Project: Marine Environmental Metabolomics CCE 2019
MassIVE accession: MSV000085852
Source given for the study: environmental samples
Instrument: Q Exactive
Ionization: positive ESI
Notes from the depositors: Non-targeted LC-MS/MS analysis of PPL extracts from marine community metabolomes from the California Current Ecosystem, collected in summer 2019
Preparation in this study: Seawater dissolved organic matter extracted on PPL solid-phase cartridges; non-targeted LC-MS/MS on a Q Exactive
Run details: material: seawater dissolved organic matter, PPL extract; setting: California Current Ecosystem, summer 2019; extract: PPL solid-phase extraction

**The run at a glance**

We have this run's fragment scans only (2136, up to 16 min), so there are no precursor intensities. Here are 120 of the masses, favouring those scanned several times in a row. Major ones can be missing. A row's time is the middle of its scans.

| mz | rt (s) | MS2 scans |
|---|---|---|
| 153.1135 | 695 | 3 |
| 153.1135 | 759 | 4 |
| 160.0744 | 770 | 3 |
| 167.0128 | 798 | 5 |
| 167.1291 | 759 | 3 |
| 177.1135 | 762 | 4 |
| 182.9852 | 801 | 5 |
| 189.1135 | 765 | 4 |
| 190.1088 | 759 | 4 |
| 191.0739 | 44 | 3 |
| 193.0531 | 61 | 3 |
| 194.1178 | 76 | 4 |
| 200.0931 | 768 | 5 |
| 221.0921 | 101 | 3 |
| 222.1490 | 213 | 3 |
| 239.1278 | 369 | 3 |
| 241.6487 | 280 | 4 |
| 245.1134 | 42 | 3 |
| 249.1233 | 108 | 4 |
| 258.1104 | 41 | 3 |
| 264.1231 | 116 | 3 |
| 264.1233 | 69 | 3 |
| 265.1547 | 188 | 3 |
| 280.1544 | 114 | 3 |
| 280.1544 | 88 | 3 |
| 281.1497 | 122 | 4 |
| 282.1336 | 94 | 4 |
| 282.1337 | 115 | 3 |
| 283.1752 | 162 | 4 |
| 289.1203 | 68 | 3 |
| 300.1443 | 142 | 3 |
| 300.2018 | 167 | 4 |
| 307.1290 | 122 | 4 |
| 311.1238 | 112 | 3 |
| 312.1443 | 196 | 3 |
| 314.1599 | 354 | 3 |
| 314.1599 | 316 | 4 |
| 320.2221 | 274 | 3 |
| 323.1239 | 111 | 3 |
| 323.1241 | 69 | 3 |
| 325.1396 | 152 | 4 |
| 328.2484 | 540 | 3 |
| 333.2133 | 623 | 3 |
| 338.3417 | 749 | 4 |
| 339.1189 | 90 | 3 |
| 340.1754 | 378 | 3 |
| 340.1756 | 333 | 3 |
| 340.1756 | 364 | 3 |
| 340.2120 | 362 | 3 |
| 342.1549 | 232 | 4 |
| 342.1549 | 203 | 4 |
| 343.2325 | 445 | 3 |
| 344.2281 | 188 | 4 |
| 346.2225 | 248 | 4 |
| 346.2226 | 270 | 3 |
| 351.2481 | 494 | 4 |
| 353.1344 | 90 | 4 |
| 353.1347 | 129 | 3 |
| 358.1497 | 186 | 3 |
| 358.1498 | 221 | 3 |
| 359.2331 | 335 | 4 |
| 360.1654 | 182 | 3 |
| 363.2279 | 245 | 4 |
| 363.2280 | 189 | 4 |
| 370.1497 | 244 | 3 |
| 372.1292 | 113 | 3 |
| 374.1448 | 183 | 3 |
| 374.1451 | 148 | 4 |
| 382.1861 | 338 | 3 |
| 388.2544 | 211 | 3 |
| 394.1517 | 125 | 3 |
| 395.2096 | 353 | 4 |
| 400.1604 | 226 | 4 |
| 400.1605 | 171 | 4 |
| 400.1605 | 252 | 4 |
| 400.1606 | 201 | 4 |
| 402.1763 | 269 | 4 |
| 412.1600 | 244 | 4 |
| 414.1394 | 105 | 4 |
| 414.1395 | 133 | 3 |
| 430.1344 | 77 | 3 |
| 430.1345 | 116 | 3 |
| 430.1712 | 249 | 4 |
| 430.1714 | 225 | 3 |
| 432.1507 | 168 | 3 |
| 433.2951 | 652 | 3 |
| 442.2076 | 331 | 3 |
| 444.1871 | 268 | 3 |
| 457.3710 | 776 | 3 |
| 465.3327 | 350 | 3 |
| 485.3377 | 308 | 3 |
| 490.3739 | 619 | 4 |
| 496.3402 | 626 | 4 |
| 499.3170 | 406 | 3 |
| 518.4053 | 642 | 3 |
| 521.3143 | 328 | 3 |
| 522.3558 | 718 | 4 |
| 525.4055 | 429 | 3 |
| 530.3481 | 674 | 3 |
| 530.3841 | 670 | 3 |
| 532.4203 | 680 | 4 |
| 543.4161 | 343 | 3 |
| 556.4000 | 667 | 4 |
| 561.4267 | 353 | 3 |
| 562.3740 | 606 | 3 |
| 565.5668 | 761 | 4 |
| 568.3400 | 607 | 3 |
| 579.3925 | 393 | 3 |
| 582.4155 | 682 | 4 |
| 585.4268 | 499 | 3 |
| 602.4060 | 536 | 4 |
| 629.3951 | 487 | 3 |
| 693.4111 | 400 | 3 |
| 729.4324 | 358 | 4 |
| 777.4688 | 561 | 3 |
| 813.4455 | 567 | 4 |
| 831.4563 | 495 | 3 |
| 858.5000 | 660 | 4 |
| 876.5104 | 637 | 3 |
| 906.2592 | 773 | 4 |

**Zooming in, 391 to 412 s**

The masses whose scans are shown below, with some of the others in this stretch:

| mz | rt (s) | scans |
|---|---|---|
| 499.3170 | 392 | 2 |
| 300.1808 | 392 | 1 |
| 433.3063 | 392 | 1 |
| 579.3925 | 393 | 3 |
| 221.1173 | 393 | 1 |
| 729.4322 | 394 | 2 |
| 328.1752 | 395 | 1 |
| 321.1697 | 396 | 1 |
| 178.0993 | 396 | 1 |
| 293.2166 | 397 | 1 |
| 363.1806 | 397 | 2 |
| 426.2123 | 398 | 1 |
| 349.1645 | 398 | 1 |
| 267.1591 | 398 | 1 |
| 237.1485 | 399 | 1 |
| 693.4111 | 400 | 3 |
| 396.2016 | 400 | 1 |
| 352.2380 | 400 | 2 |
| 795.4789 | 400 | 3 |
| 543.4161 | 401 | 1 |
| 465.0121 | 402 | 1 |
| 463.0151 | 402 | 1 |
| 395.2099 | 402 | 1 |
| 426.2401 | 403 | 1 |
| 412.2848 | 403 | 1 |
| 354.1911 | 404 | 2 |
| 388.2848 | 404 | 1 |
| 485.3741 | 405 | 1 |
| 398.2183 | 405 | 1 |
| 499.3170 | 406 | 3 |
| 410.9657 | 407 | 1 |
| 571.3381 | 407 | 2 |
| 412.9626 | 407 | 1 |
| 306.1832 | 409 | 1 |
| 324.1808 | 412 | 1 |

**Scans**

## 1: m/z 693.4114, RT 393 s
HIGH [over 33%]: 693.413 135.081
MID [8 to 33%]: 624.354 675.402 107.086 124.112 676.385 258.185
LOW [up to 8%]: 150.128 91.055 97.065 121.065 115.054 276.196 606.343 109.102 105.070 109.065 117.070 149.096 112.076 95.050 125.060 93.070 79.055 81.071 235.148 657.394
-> Ranked ion formulas (unconfirmed): C40H57N2O8+, score 0.73; C32H61N4O10S+, score 0.10. If C40H57N2O8+: assigned ions: 676.385 C40H54NO8+, 675.402 C40H55N2O7+, 624.354 C36H50NO8+, 606.343 C36H48NO7+, 276.196 C17H26NO2+, 258.185 C17H24NO+, 150.128 C10H16N+, 149.096 C10H13O+, 135.081 C9H11O+, 125.060 C7H9O2+, 124.112 C8H14N+, 121.065 C8H9O+, 117.070 C9H9+, 115.054 C9H7+, 112.076 C6H10NO+, 109.102 C8H13+, 109.065 C7H9O+, 107.086 C8H11+, 105.070 C8H9+, 97.065 C6H9O+, 95.050 C6H7O+, 93.070 C7H9+, 91.055 C7H7+. Precursor loses H2O to 675.402.

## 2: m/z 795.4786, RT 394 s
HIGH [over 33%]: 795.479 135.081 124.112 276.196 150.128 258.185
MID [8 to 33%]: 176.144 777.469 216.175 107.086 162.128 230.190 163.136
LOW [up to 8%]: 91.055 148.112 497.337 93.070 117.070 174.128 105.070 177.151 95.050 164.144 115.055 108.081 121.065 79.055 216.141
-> Low-mass fragments fit 150.128 C10H16N+, 148.112 C10H14N+, 135.081 C9H11O+, 124.112 C8H14N+, 107.086 C8H11+, 91.055 C7H7+.

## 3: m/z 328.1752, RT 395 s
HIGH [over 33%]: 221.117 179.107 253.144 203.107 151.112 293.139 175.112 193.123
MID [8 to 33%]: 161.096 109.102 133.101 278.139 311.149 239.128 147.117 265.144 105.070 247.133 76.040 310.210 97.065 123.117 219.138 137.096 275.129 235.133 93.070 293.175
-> Composition C16H26NO6+; not identified further.
Peak assignments:
  311.149 = C16H23O6+
  293.139 = C16H21O5+
  278.139 = C15H20NO4+
  275.129 = C16H19O4+
  265.144 = C15H21O4+
  253.144 = C14H21O4+
  247.133 = C15H19O3+
  239.128 = C13H19O4+
  235.133 = C14H19O3+
  221.117 = C13H17O3+
  219.138 = C14H19O2+
  203.107 = C13H15O2+
  193.123 = C12H17O2+
  179.107 = C11H15O2+
  175.112 = C12H15O+
  161.096 = C11H13O+
  151.112 = C10H15O+
  147.117 = C11H15+
  137.096 = C9H13O+
  123.117 = C9H15+
  109.102 = C8H13+
  105.070 = C8H9+
  97.065 = C6H9O+
  93.070 = C7H9+

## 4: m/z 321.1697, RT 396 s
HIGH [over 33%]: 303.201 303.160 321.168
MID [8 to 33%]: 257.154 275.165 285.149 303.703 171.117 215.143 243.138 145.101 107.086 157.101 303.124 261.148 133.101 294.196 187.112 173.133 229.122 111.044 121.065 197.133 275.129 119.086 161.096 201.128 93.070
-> Ion C18H25O5+, likely [M+H]+ of C18H24O5; structure open.
Peak assignments:
  321.168 = C18H25O5+ precursor
  303.160 = C18H23O4+
  285.149 = C18H21O3+
  275.165 = C17H23O3+
  275.129 = C16H19O4+
  257.154 = C17H21O2+
  243.138 = C16H19O2+
  229.122 = C15H17O2+
  215.143 = C15H19O+
  201.128 = C14H17O+
  197.133 = C15H17+
  187.112 = C13H15O+
  173.133 = C13H17+
  171.117 = C13H15+
  161.096 = C11H13O+
  157.101 = C12H13+
  121.065 = C8H9O+
  119.086 = C9H11+
  111.044 = C6H7O2+
  107.086 = C8H11+
  93.070 = C7H9+

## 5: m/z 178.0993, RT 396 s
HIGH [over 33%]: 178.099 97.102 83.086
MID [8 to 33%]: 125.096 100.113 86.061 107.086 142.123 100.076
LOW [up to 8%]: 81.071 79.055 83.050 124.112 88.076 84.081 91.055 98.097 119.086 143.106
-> [M+H]+ of C8H16ClNO; best candidate, uncertain: 8-chlorooctanamide, NC(=O)CCCCCCCCl. Likely class: Fatty Acyls.
Peak assignments:
  178.099 = C8H17ClNO+ precursor
  142.123 = C8H16NO+
  100.113 = C6H14N+
  100.076 = C5H10NO+
  97.102 = C7H13+
  86.061 = C4H8NO+
  83.086 = C6H11+
  81.071 = C6H9+
  79.055 = C6H7+
Structure candidates for C8H16ClNO [M+H]+, most likely first:
  8-chlorooctanamide, NC(=O)CCCCCCCCl (64%)
  other (36%)

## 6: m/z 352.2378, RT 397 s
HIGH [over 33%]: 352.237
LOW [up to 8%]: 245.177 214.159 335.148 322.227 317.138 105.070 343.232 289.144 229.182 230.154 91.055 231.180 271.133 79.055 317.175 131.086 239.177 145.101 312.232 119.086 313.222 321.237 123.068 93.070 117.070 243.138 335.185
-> Likely calcium adduct ion: CaC15H38NO5+.

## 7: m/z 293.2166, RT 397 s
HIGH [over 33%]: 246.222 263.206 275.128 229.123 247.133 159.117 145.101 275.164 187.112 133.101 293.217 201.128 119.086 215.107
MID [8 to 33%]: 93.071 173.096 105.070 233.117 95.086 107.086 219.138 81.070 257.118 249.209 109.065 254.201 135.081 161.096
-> Precursor loses CH2O to 263.206. Low-mass fragments fit 93.071 C7H9+, 81.070 C6H9+.

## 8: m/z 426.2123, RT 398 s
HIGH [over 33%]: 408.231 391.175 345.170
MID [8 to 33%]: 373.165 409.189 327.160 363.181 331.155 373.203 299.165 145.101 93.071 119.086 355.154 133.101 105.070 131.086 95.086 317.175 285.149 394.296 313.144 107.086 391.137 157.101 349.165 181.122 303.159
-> Ion C21H32NO8+, likely [M+NH4]+ of C21H28O8; structure open.
Peak assignments:
  391.175 = C21H27O7+
  373.165 = C21H25O6+
  363.181 = C20H27O6+
  355.154 = C21H23O5+
  349.165 = C19H25O6+
  345.170 = C20H25O5+
  331.155 = C19H23O5+
  327.160 = C20H23O4+
  317.175 = C19H25O4+
  313.144 = C19H21O4+
  303.159 = C18H23O4+
  299.165 = C19H23O3+
  285.149 = C18H21O3+
  181.122 = C11H17O2+
  157.101 = C12H13+
  131.086 = C10H11+
  119.086 = C9H11+
  107.086 = C8H11+
  105.070 = C8H9+
  95.086 = C7H11+
  93.071 = C7H9+

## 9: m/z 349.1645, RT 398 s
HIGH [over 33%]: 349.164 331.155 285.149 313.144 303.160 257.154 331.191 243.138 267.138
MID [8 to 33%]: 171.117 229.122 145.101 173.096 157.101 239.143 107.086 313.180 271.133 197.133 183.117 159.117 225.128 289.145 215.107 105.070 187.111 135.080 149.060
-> Ion C19H25O6+, likely [M+H]+ of C19H24O6; structure open.
Peak assignments:
  349.164 = C19H25O6+ precursor
  331.155 = C19H23O5+
  313.144 = C19H21O4+
  303.160 = C18H23O4+
  289.145 = C17H21O4+
  285.149 = C18H21O3+
  271.133 = C17H19O3+
  267.138 = C18H19O2+
  257.154 = C17H21O2+
  243.138 = C16H19O2+
  229.122 = C15H17O2+
  225.128 = C16H17O+
  215.107 = C14H15O2+
  197.133 = C15H17+
  187.111 = C13H15O+
  183.117 = C14H15+
  173.096 = C12H13O+
  171.117 = C13H15+
  159.117 = C12H15+
  157.101 = C12H13+
  149.060 = C9H9O2+
  135.080 = C9H11O+
  107.086 = C8H11+
  105.070 = C8H9+

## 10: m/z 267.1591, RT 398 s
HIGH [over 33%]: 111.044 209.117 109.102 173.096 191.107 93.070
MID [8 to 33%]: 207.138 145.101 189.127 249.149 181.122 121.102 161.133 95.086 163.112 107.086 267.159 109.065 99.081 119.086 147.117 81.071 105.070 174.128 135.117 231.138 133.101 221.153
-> Composition C15H23O4+; not identified further.
Peak assignments:
  267.159 = C15H23O4+ precursor
  249.149 = C15H21O3+
  231.138 = C15H19O2+
  209.117 = C12H17O3+
  207.138 = C13H19O2+
  191.107 = C12H15O2+
  189.127 = C13H17O+
  181.122 = C11H17O2+
  173.096 = C12H13O+
  163.112 = C11H15O+
  161.133 = C12H17+
  147.117 = C11H15+
  135.117 = C10H15+
  121.102 = C9H13+
  119.086 = C9H11+
  111.044 = C6H7O2+
  109.102 = C8H13+
  109.065 = C7H9O+
  107.086 = C8H11+
  105.070 = C8H9+
  99.081 = C6H11O+
  95.086 = C7H11+
  93.070 = C7H9+
  81.071 = C6H9+

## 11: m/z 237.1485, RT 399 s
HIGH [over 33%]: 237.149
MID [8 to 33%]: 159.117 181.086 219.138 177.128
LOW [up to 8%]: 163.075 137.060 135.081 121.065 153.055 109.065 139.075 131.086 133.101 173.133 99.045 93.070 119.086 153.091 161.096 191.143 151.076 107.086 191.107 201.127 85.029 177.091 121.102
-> Ion C14H21O3+, likely [M+H]+ of C14H20O3; structure open.
Peak assignments:
  237.149 = C14H21O3+ precursor
  219.138 = C14H19O2+
  201.127 = C14H17O+
  191.143 = C13H19O+
  191.107 = C12H15O2+
  181.086 = C10H13O3+
  177.128 = C12H17O+
  177.091 = C11H13O2+
  173.133 = C13H17+
  163.075 = C10H11O2+
  161.096 = C11H13O+
  159.117 = C12H15+
  153.091 = C9H13O2+
  153.055 = C8H9O3+
  151.076 = C9H11O2+
  139.075 = C8H11O2+
  137.060 = C8H9O2+
  135.081 = C9H11O+
  131.086 = C10H11+
  121.102 = C9H13+
  121.065 = C8H9O+
  119.086 = C9H11+
  109.065 = C7H9O+
  107.086 = C8H11+
  99.045 = C5H7O2+
  93.070 = C7H9+
  85.029 = C4H5O2+

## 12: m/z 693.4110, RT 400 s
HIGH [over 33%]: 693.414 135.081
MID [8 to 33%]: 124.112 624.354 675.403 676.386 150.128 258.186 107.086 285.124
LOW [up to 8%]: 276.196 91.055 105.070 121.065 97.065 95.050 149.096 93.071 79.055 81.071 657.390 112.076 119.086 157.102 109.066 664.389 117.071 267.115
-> Ranked ion formulas (unconfirmed): C40H57N2O8+, score 0.66; C32H61N4O10S+, score 0.23. If C40H57N2O8+: fragment formulas: 676.386 C40H54NO8+, 675.403 C40H55N2O7+, 664.389 C39H54NO8+, 624.354 C36H50NO8+, 285.124 C16H17N2O3+, 276.196 C17H26NO2+, 258.186 C17H24NO+, 157.102 C12H13+, 150.128 C10H16N+, 149.096 C10H13O+, 135.081 C9H11O+, 124.112 C8H14N+, 121.065 C8H9O+, 119.086 C9H11+, 117.071 C9H9+, 112.076 C6H10NO+, 109.066 C7H9O+, 107.086 C8H11+, 105.070 C8H9+, 97.065 C6H9O+, 95.050 C6H7O+, 93.071 C7H9+, 91.055 C7H7+, 81.071 C6H9+, 79.055 C6H7+. Precursor loses NH3 to 676.386, H2O to 675.403.

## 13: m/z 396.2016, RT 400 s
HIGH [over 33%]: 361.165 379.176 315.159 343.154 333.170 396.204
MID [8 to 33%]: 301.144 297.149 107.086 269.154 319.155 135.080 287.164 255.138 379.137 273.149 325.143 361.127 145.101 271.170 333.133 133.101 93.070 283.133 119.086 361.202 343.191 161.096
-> Ion C20H30NO7+, likely [M+NH4]+ of C20H26O7; structure open.
Peak assignments:
  396.204 = C20H30NO7+ precursor
  379.176 = C20H27O7+
  361.165 = C20H25O6+
  343.154 = C20H23O5+
  333.170 = C19H25O5+
  333.133 = C18H21O6+
  319.155 = C18H23O5+
  315.159 = C19H23O4+
  301.144 = C18H21O4+
  297.149 = C19H21O3+
  287.164 = C18H23O3+
  283.133 = C18H19O3+
  273.149 = C17H21O3+
  271.170 = C18H23O2+
  269.154 = C18H21O2+
  255.138 = C17H19O2+
  161.096 = C11H13O+
  135.080 = C9H11O+
  119.086 = C9H11+
  107.086 = C8H11+
  93.070 = C7H9+

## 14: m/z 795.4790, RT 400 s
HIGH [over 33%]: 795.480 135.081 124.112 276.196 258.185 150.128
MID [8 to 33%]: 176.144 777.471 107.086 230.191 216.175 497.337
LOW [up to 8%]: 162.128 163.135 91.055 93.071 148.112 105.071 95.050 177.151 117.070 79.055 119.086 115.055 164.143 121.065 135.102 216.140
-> Precursor loses H2O to 777.471. Low-mass fragments fit 150.128 C10H16N+, 135.081 C9H11O+, 124.112 C8H14N+, 107.086 C8H11+, 93.071 C7H9+, 91.055 C7H7+.

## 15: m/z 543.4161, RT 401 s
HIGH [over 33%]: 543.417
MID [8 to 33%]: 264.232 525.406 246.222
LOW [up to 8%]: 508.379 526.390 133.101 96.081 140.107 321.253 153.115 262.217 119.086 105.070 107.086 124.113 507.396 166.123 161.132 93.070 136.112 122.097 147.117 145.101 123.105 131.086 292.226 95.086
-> Composition C33H55N2O4+; not identified further.
Peak assignments:
  543.417 = C33H55N2O4+ precursor
  526.390 = C33H52NO4+
  525.406 = C33H53N2O3+
  508.379 = C33H50NO3+
  507.396 = C33H51N2O2+
  264.232 = C17H30NO+
  262.217 = C17H28NO+
  246.222 = C17H28N+
  166.123 = C10H16NO+
  161.132 = C12H17+
  147.117 = C11H15+
  140.107 = C8H14NO+
  136.112 = C9H14N+
  131.086 = C10H11+
  124.113 = C8H14N+
  122.097 = C8H12N+
  119.086 = C9H11+
  107.086 = C8H11+
  105.070 = C8H9+
  96.081 = C6H10N+
  95.086 = C7H11+
  93.070 = C7H9+

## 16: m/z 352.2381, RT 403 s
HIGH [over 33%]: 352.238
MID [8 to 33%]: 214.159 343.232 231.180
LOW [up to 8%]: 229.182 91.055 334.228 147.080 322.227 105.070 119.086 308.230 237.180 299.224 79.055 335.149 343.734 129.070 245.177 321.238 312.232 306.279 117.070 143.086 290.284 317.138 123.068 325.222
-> Precursor loses H2O to 334.228. Low-mass fragments fit 143.086 C11H11+, 129.070 C10H9+, 119.086 C9H11+, 117.070 C9H9+, 105.070 C8H9+, 91.055 C7H7+, 79.055 C6H7+.

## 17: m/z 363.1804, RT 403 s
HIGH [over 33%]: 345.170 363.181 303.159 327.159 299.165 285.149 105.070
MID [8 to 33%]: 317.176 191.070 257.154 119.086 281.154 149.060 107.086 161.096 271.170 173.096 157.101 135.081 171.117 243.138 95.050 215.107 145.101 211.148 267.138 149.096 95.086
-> Ion C20H27O6+, likely [M+H]+ of C20H26O6; structure open.
Peak assignments:
  363.181 = C20H27O6+ precursor
  317.176 = C19H25O4+
  299.165 = C19H23O3+
  285.149 = C18H21O3+
  281.154 = C19H21O2+
  271.170 = C18H23O2+
  267.138 = C18H19O2+
  257.154 = C17H21O2+
  243.138 = C16H19O2+
  215.107 = C14H15O2+
  211.148 = C16H19+
  191.070 = C11H11O3+
  173.096 = C12H13O+
  171.117 = C13H15+
  161.096 = C11H13O+
  157.101 = C12H13+
  149.096 = C10H13O+
  149.060 = C9H9O2+
  135.081 = C9H11O+
  119.086 = C9H11+
  107.086 = C8H11+
  105.070 = C8H9+
  95.086 = C7H11+
  95.050 = C6H7O+

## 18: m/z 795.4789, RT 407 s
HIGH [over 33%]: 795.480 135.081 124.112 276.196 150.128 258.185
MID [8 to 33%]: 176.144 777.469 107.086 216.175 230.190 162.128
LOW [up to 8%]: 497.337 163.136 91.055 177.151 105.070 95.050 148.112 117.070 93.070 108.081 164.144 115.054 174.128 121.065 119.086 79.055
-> Low-mass fragments fit 162.128 C11H16N+, 150.128 C10H16N+, 135.081 C9H11O+, 124.112 C8H14N+, 107.086 C8H11+, 91.055 C7H7+.

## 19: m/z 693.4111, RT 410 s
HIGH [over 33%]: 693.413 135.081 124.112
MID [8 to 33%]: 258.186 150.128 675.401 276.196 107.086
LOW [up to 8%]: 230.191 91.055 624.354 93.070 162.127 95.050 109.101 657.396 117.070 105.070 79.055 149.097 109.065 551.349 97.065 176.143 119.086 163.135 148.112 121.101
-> Ranked ion formulas (unconfirmed): C40H57N2O8+, score 0.66. If right, neutral C40H56N2O8, [M+H]+. If C40H57N2O8+: assigned product ions: 675.401 C40H55N2O7+, 624.354 C36H50NO8+, 276.196 C17H26NO2+, 258.186 C17H24NO+, 230.191 C16H24N+, 162.127 C11H16N+, 150.128 C10H16N+, 135.081 C9H11O+, 124.112 C8H14N+, 117.070 C9H9+, 109.101 C8H13+, 107.086 C8H11+, 105.070 C8H9+, 95.050 C6H7O+, 93.070 C7H9+, 91.055 C7H7+.

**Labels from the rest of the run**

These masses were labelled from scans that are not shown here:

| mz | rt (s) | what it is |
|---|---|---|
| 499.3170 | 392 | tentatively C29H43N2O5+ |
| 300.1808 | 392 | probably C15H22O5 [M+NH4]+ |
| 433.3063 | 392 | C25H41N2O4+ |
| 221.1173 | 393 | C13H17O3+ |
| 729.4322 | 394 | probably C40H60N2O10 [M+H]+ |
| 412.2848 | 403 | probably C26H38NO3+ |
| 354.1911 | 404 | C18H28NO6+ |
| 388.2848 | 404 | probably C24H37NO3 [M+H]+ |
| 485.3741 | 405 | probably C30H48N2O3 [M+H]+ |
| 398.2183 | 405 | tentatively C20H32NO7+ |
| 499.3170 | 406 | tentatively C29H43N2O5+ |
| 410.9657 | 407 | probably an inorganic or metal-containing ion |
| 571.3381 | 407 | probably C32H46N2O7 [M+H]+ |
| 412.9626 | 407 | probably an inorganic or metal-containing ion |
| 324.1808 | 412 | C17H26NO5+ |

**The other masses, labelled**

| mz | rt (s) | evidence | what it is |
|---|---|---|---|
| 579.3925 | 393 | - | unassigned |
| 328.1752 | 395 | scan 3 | C16H26NO6+ |
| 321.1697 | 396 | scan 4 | probably C18H24O5 [M+H]+ |
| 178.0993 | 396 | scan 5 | tentatively 8-chlorooctanamide, C8H16ClNO [M+H]+ |
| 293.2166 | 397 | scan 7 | unassigned |
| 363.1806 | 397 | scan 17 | probably C20H26O6 [M+H]+ |
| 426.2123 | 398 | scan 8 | probably C21H28O8 [M+NH4]+ |
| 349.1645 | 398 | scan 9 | probably C19H24O6 [M+H]+ |
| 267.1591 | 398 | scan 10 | C15H23O4+ |
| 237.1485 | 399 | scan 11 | probably C14H20O3 [M+H]+ |
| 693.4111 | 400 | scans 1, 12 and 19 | unassigned |
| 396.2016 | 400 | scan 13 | probably C20H26O7 [M+NH4]+ |
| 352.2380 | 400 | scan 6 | probably a calcium adduct ion |
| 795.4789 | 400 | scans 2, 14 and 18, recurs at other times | unassigned (perhaps background, or a peak's tail) |
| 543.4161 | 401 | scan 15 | C33H55N2O4+ |
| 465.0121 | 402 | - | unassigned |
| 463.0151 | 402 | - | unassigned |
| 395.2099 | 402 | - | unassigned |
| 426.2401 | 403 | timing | probably [M+K]+ of the molecule that gives 388.2848 (C24H37NO3) |
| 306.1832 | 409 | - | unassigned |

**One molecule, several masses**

- At 404 s, 2 masses probably come from one molecule, C24H37NO3: 388.2848 [M+H]+ and 426.2401 [M+K]+.